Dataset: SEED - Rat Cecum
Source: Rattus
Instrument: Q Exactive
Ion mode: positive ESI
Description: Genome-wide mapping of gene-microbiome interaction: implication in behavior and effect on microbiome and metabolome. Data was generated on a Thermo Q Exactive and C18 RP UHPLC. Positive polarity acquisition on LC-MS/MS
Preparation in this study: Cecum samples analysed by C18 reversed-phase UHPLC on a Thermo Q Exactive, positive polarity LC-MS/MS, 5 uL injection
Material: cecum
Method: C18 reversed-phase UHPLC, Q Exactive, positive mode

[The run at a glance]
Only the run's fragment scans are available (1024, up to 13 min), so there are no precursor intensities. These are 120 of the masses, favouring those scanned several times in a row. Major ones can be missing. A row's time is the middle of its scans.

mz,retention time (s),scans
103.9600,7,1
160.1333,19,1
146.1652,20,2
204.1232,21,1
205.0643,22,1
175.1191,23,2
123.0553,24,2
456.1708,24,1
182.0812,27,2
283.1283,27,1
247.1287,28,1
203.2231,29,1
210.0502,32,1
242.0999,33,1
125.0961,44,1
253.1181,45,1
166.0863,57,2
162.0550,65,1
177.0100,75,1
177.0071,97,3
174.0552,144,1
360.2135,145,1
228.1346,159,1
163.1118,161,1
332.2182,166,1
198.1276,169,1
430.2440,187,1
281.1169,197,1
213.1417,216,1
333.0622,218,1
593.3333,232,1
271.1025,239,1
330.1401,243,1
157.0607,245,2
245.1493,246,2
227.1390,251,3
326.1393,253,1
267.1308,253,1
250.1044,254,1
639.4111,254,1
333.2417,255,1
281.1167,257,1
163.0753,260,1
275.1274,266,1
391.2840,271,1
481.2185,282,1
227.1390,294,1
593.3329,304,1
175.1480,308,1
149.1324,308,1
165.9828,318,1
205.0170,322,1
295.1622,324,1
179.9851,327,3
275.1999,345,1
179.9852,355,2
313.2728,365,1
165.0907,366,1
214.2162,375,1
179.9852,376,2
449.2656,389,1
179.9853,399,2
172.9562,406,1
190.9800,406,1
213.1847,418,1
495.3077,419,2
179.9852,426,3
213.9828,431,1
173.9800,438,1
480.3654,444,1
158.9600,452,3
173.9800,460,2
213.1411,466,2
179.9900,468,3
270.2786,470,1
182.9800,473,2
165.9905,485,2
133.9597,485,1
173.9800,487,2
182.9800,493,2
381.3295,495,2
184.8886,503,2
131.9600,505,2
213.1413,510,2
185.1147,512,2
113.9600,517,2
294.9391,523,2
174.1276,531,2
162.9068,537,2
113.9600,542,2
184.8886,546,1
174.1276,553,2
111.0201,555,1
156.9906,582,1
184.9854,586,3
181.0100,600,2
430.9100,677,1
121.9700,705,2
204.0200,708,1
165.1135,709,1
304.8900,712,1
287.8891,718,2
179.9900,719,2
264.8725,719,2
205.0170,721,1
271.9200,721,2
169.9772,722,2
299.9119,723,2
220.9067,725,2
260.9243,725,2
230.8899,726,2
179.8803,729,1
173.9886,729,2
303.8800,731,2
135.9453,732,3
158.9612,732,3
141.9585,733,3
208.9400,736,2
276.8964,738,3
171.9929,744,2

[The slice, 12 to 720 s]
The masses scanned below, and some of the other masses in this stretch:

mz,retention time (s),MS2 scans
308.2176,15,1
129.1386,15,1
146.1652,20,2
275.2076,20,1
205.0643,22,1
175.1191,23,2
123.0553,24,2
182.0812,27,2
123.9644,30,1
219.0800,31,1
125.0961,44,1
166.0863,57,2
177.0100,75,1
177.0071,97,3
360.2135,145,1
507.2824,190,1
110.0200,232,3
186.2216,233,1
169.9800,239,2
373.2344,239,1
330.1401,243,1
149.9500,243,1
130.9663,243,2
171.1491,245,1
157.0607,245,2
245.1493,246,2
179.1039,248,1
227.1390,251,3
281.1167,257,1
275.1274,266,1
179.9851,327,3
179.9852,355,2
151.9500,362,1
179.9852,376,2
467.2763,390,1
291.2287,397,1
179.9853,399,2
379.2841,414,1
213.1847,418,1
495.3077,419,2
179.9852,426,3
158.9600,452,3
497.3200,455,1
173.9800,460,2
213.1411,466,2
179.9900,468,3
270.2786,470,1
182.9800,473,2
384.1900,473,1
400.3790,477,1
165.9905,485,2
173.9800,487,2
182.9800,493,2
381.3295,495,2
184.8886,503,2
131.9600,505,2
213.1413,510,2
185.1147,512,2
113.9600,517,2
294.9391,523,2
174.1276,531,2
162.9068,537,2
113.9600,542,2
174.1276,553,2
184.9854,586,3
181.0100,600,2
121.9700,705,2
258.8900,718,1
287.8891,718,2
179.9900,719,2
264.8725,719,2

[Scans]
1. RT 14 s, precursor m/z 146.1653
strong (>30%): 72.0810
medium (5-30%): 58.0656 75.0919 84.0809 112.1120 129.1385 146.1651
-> C7H19N3, seen as [M+H]+. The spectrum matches spermidine, NCCCCNCCCN (MSI level 2). (Organonitrogen compounds).
Peak assignments: m/z 146.1651 precursor; m/z 129.1385 C7H17N2+ (loss of NH3); m/z 75.0919 C3H11N2+ (loss of C4H9N); m/z 72.0810 C4H10N+ (loss of C3H10N2); m/z 58.0656 C3H8N+ (loss of C4H12N2)

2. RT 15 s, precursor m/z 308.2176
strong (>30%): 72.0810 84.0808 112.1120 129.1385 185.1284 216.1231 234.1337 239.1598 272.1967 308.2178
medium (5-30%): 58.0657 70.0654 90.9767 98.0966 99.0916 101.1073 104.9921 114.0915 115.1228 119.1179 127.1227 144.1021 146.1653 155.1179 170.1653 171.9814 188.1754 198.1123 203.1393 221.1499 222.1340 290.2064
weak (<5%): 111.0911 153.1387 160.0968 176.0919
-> Ion C13H30N3O5+, likely [M+H]+ of C13H29N3O5; structure open. (p = 0.94). Likely class: Organooxygen compounds.
Peak assignments: m/z 308.2178 precursor; m/z 290.2064 C13H28N3O4+ (loss of H2O); m/z 272.1967 C13H26N3O3+ (loss of 2 H2O); m/z 239.1598 C9H23N2O5+ (loss of C4H7N); m/z 234.1337 C10H20NO5+ (loss of C3H10N2); m/z 222.1340 C9H20NO5+ (loss of C4H10N2); m/z 221.1499 C9H21N2O4+ (loss of C4H9NO); m/z 216.1231 C10H18NO4+; m/z 203.1393 C9H19N2O3+ (loss of C4H11NO2); m/z 198.1123 C10H16NO3+; m/z 188.1754 C9H22N3O+ (loss of C4H8O4); m/z 176.0919 C7H14NO4+ (loss of C6H16N2O); m/z 170.1653 C9H20N3+ (loss of C4H10O5); m/z 160.0968 C7H14NO3+ (loss of C6H16N2O2); m/z 155.1179 C8H15N2O+; m/z 153.1387 C9H17N2+; m/z 146.1653 C7H20N3+ (loss of C6H10O5); m/z 144.1021 C7H14NO2+ (loss of C6H16N2O3); m/z 129.1385 C7H17N2+ (loss of C6H13NO5); m/z 127.1227 C7H15N2+ (loss of C6H15NO5); m/z 119.1179 C5H15N2O+ (loss of C8H15NO4); m/z 115.1228 C6H15N2+ (loss of C7H15NO5); m/z 114.0915 C6H12NO+ (loss of C7H18N2O4); m/z 112.1120 C7H14N+ (loss of C6H16N2O5); m/z 101.1073 C5H13N2+; m/z 99.0916 C5H11N2+; m/z 98.0966 C6H12N+; m/z 84.0808 C5H10N+; m/z 72.0810 C4H10N+; m/z 70.0654 C4H8N+; m/z 58.0657 C3H8N+

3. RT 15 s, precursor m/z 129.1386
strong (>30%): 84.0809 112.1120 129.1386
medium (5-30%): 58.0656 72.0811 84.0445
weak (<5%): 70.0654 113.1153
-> Elutes with scan 1, and the two masses fit one molecule, C7H19N3, as [M+H]+ there and [M+H-NH3]+ here. So this ion is probably C7H17N2+.
Peak assignments: m/z 129.1386 precursor; m/z 112.1120 C7H14N+ (loss of NH3); m/z 84.0809 C5H10N+ (loss of C2H7N); m/z 72.0811 C4H10N+ (loss of C3H7N); m/z 58.0656 C3H8N+ (loss of C4H9N)

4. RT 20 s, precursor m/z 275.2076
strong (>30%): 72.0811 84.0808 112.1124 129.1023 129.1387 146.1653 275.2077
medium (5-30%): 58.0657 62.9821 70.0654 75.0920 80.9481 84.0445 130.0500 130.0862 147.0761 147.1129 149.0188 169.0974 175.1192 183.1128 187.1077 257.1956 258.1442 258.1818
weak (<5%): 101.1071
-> Ion C12H27N4O3+, likely [M+H]+ of C12H26N4O3; structure open. (p = 0.99). Likely class: Carboxylic acids and derivatives.
Peak assignments: m/z 275.2077 precursor; m/z 258.1818 C12H24N3O3+ (loss of NH3); m/z 187.1077 C8H15N2O3+ (loss of C4H12N2); m/z 183.1128 C9H15N2O2+; m/z 175.1192 C6H15N4O2+ (loss of C6H12O); m/z 147.1129 C6H15N2O2+ (loss of C6H12N2O); m/z 147.0761 C5H11N2O3+ (loss of C7H16N2); m/z 146.1653 C7H20N3+ (loss of C5H7NO3); m/z 130.0862 C6H12NO2+ (loss of C6H15N3O); m/z 130.0500 C5H8NO3+ (loss of C7H19N3); m/z 129.1387 C7H17N2+ (loss of C5H10N2O3); m/z 129.1023 C6H13N2O+ (loss of C6H14N2O2); m/z 112.1124 C7H14N+ (loss of C5H13N3O3); m/z 101.1071 C5H13N2+ (loss of C7H14N2O3); m/z 84.0808 C5H10N+ (loss of C7H17N3O3); m/z 84.0445 C4H6NO+ (loss of C8H21N3O2); m/z 75.0920 C3H11N2+; m/z 72.0811 C4H10N+; m/z 70.0654 C4H8N+; m/z 58.0657 C3H8N+
Possible structures for C12H26N4O3 [M+H]+ (probability): NCCCNCCCCNC(=O)CCC(N)C(=O)O (20%); NCCCCNCCCNC(=O)CCC(N)C(=O)O (in silico) (7%); something else (73%)

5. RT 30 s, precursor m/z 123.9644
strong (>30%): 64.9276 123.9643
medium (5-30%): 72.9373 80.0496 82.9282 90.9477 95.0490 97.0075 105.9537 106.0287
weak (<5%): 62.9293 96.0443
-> Likely inorganic or metal-containing ion. (p = 0.80)

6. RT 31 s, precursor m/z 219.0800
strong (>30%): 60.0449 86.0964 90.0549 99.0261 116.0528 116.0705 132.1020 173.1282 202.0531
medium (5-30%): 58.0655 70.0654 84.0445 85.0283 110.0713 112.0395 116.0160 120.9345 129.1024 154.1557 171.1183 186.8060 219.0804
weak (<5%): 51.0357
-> Ion C8H15N2O3S+, likely [M+H]+ of C8H14N2O3S; structure open. (p = 0.87). Likely class: Carboxylic acids and derivatives.
Peak assignments: m/z 219.0804 precursor; m/z 202.0531 C8H12NO3S+ (loss of NH3); m/z 132.1020 C6H14NO2+ (loss of C2HNOS); m/z 129.1024 C6H13N2O+ (loss of C2H2O2S); m/z 116.0705 C5H10NO2+ (loss of C3H5NOS); m/z 116.0528 C5H10NS+ (loss of C3H5NO3); m/z 116.0160 C4H6NOS+ (loss of C4H9NO2); m/z 112.0395 C5H6NO2+ (loss of C3H9NOS); m/z 99.0261 C5H7S+ (loss of C3H8N2O3); m/z 90.0549 C3H8NO2+ (loss of C5H7NOS); m/z 86.0964 C5H12N+ (loss of C3H3NO3S); m/z 85.0283 C4H5O2+ (loss of C4H10N2OS); m/z 84.0445 C4H6NO+ (loss of C4H9NO2S); m/z 70.0654 C4H8N+ (loss of C4H7NO3S); m/z 60.0449 C2H6NO+ (loss of C6H9NO2S); m/z 58.0655 C3H8N+ (loss of C5H7NO3S)

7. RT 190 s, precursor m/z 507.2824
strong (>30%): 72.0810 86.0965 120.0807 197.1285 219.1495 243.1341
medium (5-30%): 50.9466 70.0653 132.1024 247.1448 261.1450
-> Composition C25H39N4O7+; not identified further. (p = 0.97).
Peak assignments: m/z 261.1450 C11H21N2O5+; m/z 247.1448 C14H19N2O2+; m/z 243.1341 C11H19N2O4+; m/z 219.1495 C13H19N2O+; m/z 197.1285 C10H17N2O2+; m/z 132.1024 C6H14NO2+; m/z 120.0807 C8H10N+; m/z 86.0965 C5H12N+; m/z 72.0810 C4H10N+; m/z 70.0653 C4H8N+

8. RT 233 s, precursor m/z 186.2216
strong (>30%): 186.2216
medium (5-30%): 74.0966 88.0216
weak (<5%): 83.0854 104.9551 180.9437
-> Composition C12H28N+; not identified further. (p = 1.00). Likely class: Organonitrogen compounds.
Peak assignments: m/z 186.2216 precursor; m/z 83.0854 C6H11+; m/z 74.0966 C4H12N+ (loss of C8H16)

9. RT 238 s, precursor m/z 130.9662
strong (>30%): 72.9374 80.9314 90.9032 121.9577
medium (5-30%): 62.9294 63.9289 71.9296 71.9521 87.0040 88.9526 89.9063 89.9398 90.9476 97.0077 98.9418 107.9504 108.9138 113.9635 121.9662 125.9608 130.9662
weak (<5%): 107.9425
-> Likely inorganic or metal-containing ion. (p = 0.80)

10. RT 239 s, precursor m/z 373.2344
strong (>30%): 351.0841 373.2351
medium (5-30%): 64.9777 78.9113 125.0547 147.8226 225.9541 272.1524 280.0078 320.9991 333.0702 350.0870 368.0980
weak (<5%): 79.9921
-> Ion formula probably C21H34NaO4+. A better scan would help confirm this. Some main peaks are unassigned, so the spectrum may be mixed.

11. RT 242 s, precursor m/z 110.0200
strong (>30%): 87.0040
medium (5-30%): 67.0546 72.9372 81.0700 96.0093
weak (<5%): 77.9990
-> Likely inorganic or metal-containing ion. A better scan would help confirm this. (p = 0.90)

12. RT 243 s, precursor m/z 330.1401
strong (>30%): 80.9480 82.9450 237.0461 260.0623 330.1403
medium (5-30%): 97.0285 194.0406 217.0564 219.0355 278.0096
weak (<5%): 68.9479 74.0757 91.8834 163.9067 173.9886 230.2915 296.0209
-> Composition C12H20N5O6+; not identified further. This ion alone may not settle the call.

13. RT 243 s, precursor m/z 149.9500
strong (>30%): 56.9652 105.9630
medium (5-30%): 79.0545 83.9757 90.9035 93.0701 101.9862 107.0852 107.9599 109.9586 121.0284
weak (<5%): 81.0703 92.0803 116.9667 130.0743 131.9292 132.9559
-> Likely inorganic or metal-containing ion. (p = 0.65)

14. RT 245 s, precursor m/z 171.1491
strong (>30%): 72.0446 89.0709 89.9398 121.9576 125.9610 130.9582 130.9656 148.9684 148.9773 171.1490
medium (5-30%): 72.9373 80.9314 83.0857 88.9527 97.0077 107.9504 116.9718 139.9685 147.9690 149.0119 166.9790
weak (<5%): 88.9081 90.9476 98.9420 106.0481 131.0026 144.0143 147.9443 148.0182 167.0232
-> Ion C9H19N2O+, likely [M+H]+ of C9H18N2O; structure open. Some main peaks are unassigned, so the spectrum may be mixed.

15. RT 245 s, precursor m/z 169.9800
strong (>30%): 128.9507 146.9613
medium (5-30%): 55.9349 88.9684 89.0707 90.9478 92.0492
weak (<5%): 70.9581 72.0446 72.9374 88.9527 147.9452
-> Likely inorganic or metal-containing ion. (p = 0.80)

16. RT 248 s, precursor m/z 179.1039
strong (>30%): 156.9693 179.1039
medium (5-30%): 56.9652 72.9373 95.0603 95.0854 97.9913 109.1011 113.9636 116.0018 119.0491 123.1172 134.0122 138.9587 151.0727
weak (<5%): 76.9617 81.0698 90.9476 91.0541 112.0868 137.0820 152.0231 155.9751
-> Ion formula probably C9H16NaO2+. This ion alone may not settle the call.

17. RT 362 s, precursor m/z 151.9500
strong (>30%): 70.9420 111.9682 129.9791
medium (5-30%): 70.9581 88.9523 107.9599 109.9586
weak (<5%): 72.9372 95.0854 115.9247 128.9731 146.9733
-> Likely inorganic or metal-containing ion. (p = 0.80)

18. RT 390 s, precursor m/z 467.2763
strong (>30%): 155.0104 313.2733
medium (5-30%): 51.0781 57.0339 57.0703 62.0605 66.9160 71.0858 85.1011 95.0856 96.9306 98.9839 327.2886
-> Composition C22H44O8P+; not identified further. (p = 0.92). Likely class: Glycerophospholipids.
Peak assignments: m/z 327.2886 C20H39O3+ (loss of C2H5O5P); m/z 313.2733 C19H37O3+ (loss of C3H7O5P); m/z 155.0104 C3H8O5P+; m/z 98.9839 H4O4P+; m/z 95.0856 C7H11+; m/z 85.1011 C6H13+; m/z 71.0858 C5H11+; m/z 57.0703 C4H9+; m/z 57.0339 C3H5O+

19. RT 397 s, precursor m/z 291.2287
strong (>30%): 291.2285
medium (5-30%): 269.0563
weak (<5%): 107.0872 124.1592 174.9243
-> Ion formula probably C17H32NaO2+. This ion alone may not settle the call.

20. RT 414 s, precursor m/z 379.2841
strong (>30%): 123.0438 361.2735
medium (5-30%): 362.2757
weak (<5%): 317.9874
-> Composition C23H39O4+; not identified further. (p = 1.00).
Peak assignments: m/z 361.2735 C23H37O3+ (loss of H2O); m/z 123.0438 C7H7O2+

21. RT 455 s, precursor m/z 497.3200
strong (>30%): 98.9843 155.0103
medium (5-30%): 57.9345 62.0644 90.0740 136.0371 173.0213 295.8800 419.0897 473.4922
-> Tentatively the lipid LPG O-18:1 (C24H49O8P, [M+H]+). (p = 0.54).
Peak assignments: m/z 173.0213 C3H10O6P+; m/z 155.0103 C3H8O5P+; m/z 98.9843 H4O4P+

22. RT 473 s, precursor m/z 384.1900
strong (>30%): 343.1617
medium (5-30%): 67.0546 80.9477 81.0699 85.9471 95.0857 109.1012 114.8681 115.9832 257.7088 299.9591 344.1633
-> Unassigned.

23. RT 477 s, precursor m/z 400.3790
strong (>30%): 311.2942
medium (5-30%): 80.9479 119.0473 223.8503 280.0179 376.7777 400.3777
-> Ion formula probably C24H50NO3+. (p = 0.50).
Peak assignments: m/z 400.3777 precursor; m/z 311.2942 C20H39O2+ (loss of C4H11NO)

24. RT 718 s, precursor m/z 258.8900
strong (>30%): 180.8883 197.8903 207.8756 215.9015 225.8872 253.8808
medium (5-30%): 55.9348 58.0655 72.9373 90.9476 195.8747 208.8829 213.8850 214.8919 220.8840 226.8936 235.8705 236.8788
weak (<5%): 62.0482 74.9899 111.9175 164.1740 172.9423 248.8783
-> Likely inorganic or metal-containing ion. (p = 0.80)

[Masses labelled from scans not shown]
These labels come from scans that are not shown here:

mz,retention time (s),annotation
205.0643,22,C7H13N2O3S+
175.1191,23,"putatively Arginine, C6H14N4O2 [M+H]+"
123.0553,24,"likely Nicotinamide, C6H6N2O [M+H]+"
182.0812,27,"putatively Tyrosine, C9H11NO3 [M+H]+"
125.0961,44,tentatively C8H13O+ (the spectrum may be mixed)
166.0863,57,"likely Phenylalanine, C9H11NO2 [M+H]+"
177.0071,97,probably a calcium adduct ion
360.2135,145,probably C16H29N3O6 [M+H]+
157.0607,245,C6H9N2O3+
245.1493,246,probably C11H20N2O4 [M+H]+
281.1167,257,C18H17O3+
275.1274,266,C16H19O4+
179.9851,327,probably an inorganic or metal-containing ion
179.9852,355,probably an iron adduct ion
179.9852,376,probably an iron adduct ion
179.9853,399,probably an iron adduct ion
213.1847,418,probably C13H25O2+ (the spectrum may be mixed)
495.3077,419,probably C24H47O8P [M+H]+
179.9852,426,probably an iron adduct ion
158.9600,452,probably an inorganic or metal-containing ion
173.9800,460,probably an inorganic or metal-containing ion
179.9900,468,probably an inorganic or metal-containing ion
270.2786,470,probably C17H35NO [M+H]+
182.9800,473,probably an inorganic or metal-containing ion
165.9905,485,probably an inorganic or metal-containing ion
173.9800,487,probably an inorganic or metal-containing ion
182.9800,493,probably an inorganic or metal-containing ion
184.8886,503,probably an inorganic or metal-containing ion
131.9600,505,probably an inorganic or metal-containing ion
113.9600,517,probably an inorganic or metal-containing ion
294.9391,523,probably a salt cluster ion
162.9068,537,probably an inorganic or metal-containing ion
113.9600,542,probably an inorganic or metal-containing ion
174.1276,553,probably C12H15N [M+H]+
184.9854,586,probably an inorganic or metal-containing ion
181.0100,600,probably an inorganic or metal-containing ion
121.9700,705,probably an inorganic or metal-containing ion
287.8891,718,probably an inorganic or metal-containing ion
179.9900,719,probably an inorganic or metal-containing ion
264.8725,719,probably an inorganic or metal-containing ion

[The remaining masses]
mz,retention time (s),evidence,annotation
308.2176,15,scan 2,probably C13H29N3O5 [M+H]+
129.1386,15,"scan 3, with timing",probably [M+H-NH3]+ of the molecule that gives 146.1652 (putatively spermidine)
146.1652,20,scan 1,"putatively spermidine, C7H19N3 [M+H]+"
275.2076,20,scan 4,probably C12H26N4O3 [M+H]+
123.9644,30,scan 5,probably an inorganic or metal-containing ion
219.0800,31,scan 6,probably C8H14N2O3S [M+H]+
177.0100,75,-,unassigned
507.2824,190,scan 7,C25H39N4O7+
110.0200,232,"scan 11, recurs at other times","probably an inorganic or metal-containing ion (perhaps background, or a peak's tail)"
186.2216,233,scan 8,C12H28N+
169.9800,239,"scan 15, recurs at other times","probably an inorganic or metal-containing ion (perhaps background, or a peak's tail)"
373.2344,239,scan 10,tentatively C21H34NaO4+ (the spectrum may be mixed)
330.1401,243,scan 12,probably C12H20N5O6+
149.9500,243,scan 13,probably an inorganic or metal-containing ion
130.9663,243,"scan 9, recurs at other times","probably an inorganic or metal-containing ion (perhaps background, or a peak's tail)"
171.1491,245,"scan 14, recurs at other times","probably C9H18N2O [M+H]+ (the spectrum may be mixed) (perhaps background, or a peak's tail)"
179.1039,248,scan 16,tentatively C9H16NaO2+
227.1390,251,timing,probably [M+H-H2O]+ of the molecule that gives 245.1493 (C11H20N2O4)
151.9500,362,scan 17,probably an inorganic or metal-containing ion
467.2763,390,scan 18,C22H44O8P+
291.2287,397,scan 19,tentatively C17H32NaO2+
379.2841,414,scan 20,C23H39O4+
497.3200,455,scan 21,"tentatively LPG O-18:1, C24H49O8P [M+H]+"
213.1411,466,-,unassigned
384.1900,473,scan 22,unassigned
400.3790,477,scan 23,tentatively C24H50NO3+
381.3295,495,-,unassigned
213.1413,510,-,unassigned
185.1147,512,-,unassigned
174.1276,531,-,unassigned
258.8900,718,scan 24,probably an inorganic or metal-containing ion

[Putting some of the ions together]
- At 20 s, 2 masses probably come from one molecule, putatively spermidine (C7H19N3): 146.1652 [M+H]+ and 129.1386 [M+H-NH3]+.
- At 246 s, 2 masses probably come from one molecule, C11H20N2O4: 245.1493 [M+H]+ and 227.1390 [M+H-H2O]+.